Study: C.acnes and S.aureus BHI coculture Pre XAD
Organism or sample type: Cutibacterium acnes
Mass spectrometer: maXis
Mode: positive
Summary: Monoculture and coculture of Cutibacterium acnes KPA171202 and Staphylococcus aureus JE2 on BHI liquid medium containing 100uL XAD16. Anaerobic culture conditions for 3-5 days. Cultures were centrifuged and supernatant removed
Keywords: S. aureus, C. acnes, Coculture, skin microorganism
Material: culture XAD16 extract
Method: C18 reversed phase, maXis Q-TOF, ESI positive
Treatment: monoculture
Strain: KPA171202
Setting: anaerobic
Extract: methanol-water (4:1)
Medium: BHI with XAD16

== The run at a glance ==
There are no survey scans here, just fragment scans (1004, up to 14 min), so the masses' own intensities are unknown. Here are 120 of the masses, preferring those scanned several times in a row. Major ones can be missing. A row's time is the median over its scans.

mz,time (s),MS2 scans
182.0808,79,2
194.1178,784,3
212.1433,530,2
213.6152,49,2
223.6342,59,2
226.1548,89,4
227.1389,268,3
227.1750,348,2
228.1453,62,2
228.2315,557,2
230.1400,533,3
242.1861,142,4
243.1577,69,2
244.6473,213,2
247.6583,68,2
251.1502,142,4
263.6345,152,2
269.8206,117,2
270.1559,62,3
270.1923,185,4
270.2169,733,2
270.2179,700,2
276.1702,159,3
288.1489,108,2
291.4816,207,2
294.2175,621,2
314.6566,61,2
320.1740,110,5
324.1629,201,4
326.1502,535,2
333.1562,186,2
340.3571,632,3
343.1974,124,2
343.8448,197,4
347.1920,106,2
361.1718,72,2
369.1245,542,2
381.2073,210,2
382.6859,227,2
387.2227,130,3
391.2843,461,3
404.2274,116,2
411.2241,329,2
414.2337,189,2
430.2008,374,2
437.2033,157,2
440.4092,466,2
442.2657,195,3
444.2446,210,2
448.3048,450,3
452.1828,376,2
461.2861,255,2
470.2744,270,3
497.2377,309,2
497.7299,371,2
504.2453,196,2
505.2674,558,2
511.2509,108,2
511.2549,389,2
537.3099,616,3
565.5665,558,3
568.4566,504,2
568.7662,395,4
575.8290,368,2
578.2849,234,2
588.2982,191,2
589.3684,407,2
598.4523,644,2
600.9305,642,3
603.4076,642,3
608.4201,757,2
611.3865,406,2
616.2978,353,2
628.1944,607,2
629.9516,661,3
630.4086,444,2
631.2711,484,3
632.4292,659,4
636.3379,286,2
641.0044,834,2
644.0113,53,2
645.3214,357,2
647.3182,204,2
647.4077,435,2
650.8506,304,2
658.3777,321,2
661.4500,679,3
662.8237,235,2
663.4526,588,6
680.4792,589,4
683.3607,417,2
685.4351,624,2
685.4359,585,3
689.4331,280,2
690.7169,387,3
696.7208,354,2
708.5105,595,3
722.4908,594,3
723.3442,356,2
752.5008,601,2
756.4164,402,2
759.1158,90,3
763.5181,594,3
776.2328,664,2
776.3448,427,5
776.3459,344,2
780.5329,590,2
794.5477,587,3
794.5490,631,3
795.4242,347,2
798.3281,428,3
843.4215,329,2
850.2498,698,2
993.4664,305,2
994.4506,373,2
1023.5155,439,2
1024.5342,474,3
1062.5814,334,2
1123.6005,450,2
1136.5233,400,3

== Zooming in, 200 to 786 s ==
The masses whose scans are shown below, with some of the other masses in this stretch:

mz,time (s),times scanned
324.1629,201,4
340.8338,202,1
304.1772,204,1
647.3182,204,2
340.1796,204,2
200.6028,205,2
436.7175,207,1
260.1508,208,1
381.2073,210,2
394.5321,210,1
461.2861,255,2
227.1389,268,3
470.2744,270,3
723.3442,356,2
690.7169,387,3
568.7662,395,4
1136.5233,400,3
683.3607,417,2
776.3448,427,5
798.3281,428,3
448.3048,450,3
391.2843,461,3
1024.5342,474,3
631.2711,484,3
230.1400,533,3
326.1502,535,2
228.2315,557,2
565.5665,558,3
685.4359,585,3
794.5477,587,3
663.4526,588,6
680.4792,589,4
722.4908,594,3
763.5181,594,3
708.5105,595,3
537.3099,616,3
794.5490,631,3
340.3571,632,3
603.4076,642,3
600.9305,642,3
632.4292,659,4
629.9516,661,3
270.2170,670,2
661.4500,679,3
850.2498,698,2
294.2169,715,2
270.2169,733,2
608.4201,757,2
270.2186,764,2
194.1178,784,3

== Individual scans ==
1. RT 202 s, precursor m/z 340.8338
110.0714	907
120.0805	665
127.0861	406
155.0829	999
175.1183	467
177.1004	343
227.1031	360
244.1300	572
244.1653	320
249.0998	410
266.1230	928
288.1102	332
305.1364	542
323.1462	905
Low-mass fragments fit 120.0805 C8H10N+. Commonly read as 120.0805 (phenylalanine immonium), though other structures fit.

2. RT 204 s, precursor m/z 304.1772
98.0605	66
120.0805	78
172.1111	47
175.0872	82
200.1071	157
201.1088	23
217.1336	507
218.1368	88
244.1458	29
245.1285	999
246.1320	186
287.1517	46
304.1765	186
[M+H]+ of C15H21N5O2; probably N=C(N)NCCCC1NC(=O)C(Cc2ccccc2)NC1=O or a near isomer. Estimated probability 0.75. Likely class: Carboxylic acids and derivatives.

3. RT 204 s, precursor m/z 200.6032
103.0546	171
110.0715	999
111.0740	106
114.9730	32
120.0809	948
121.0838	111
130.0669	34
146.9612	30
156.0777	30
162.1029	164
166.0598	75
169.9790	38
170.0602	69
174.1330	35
Not annotated.

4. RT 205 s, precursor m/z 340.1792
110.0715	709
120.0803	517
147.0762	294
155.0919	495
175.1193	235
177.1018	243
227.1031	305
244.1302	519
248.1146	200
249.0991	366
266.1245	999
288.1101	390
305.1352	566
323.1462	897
Low-mass fragments fit 155.0919 C6H11N4O+, 120.0803 C8H10N+. Commonly read as 120.0803 (phenylalanine immonium), though other structures fit.

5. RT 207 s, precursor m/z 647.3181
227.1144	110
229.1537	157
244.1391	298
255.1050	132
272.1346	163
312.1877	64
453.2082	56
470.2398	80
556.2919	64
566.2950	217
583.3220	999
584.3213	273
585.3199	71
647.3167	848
Best ion formula, uncertain: C26H47N8O9S+.

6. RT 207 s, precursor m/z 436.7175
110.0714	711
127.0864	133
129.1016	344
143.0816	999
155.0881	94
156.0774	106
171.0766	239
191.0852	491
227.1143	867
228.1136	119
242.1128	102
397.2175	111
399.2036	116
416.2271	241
Low-mass fragments fit 171.0766 C7H11N2O3+, 143.0816 C6H11N2O2+.

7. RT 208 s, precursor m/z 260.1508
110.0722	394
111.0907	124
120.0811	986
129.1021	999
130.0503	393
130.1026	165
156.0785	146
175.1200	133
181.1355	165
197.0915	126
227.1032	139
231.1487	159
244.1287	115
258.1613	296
Low-mass fragments fit 130.0503 C5H8NO3+.

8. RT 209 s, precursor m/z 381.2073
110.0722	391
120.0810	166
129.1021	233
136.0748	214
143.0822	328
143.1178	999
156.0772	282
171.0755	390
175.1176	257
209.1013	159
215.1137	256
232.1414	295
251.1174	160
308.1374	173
Low-mass fragments fit 171.0755 C7H11N2O3+, 120.0810 C8H10N+. Commonly read as 120.0810 (phenylalanine immonium), though other structures fit.

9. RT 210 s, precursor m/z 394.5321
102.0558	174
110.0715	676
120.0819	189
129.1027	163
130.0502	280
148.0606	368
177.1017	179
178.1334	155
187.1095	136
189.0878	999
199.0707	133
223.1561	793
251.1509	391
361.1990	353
Low-mass fragments fit 130.0502 C5H8NO3+, 129.1027 C6H13N2O+, 102.0558 C4H8NO2+.

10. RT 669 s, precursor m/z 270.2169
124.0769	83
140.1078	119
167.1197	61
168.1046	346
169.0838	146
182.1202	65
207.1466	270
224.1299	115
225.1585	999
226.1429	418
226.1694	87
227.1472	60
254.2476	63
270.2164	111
Losses from the precursor: C2H7N to 225.1585. Best ion formula, uncertain: C14H28N3O2+. This scan alone may not settle the call.

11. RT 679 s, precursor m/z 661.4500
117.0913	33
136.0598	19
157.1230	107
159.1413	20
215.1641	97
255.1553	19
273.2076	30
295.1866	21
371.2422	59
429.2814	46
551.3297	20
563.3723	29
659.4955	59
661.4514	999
Low-mass fragments fit 157.1230 C9H17O2+, 117.0913 C6H13O2+.

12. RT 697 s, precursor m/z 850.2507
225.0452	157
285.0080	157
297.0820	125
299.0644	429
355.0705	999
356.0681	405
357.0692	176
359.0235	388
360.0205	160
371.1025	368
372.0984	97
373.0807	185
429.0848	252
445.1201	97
Likely siloxane background ion. Estimated probability 0.95.

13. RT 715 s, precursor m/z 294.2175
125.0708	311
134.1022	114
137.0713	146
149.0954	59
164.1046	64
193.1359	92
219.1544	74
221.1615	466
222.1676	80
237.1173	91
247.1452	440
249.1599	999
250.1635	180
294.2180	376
Losses from the precursor: C2H7N to 249.1599. Low-mass fragments fit 137.0713 C7H9N2O+.

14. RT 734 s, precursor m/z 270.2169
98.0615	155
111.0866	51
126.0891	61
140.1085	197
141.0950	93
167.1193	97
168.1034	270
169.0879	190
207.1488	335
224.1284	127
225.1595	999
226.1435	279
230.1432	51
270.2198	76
Losses from the precursor: C2H7N to 225.1595. Ion C14H28N3O2+, likely [M+H]+ of C14H27N3O2; structure open. This scan alone may not settle the call. Estimated probability 0.80.

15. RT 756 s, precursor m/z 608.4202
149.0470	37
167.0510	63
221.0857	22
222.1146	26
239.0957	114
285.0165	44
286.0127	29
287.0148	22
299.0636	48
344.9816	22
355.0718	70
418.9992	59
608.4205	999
Likely siloxane background ion. This scan alone may not settle the call. Estimated probability 0.93.

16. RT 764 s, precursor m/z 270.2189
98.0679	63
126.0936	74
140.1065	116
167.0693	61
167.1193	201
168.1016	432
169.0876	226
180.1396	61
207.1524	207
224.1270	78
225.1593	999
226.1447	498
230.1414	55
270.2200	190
Best ion formula, uncertain: C14H28N3O2+. This scan alone may not settle the call. Estimated probability 0.60.

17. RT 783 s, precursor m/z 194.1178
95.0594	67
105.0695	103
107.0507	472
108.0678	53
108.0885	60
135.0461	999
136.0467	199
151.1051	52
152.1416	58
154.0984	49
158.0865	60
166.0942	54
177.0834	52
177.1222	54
The ion is C11H16NO2+. This scan alone may not settle the call. Much of the strong signal is not assigned to this ion.

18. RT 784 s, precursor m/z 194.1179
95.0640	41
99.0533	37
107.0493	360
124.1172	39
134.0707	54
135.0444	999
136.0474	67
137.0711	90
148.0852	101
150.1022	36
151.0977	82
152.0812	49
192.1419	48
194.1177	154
Losses from the precursor: C3H9N to 135.0444. The ion is C11H16NO2+. This scan alone may not settle the call. Estimated probability 0.98.
Structure candidates, most likely first: (4-carboxyphenyl)methyl-trimethylazanium, C[N+](C)(C)Cc1ccc(C(=O)O)cc1 as [M]+ (0.13); 2-phenyl-2-(trimethylazaniumyl)acetate, C[N+](C)(C)C(C(=O)[O-])c1ccccc1 as [M+H]+ (0.03); C[N+](C)(C)CC(=O)c1ccc(O)cc1 as [M]+ (in silico) (0.03); other (0.81)

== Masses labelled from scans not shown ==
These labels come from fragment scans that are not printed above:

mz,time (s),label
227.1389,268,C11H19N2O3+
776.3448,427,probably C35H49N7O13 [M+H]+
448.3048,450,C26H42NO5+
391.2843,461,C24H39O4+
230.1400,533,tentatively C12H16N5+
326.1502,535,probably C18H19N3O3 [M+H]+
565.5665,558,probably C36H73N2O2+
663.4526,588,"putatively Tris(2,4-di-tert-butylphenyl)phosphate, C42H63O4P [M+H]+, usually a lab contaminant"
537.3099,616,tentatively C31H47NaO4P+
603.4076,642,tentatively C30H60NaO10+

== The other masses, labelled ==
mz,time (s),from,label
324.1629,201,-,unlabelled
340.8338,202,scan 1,unlabelled
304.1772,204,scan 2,"likely N=C(N)NCCCC1NC(=O)C(Cc2ccccc2)NC1=O or an isomer, C15H21N5O2 [M+H]+"
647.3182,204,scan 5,tentatively C26H47N8O9S+
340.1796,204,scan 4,unlabelled
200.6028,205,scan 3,unlabelled
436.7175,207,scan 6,unlabelled
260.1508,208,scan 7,unlabelled
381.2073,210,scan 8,unlabelled
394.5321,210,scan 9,unlabelled
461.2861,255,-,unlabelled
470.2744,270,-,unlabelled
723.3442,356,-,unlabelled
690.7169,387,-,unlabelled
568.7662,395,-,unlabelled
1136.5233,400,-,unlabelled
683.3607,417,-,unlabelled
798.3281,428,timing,probably [M+Na]+ of the molecule that gives 776.3448 (C35H49N7O13)
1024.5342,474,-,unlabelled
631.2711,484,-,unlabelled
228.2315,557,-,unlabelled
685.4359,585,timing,"probably [M+Na]+ of the molecule that gives 663.4526 (putatively Tris(2,4-di-tert-butylphenyl)phosphate), usually a lab contaminant"
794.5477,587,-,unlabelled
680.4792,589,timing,"probably [M+NH4]+ of the molecule that gives 663.4526 (putatively Tris(2,4-di-tert-butylphenyl)phosphate), usually a lab contaminant"
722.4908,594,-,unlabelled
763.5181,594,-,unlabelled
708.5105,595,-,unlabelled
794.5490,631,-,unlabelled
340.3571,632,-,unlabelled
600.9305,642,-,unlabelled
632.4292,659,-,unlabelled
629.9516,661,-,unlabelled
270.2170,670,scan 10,tentatively C14H28N3O2+
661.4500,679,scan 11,unlabelled
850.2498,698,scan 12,probably a siloxane background ion
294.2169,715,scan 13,unlabelled
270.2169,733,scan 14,probably C14H27N3O2 [M+H]+
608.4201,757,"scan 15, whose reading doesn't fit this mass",unlabelled
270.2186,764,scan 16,tentatively C14H28N3O2+
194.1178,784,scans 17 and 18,probably C11H16NO2+ (the spectrum may be mixed)

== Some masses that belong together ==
- At 427 s, 2 masses probably come from one molecule, C35H49N7O13: 776.3448 [M+H]+ and 798.3281 [M+Na]+.
- At 588 s, 3 masses probably come from one molecule, putatively Tris(2,4-di-tert-butylphenyl)phosphate (C42H63O4P), usually a lab contaminant: 663.4526 [M+H]+, 685.4359 [M+Na]+ and 680.4792 [M+NH4]+.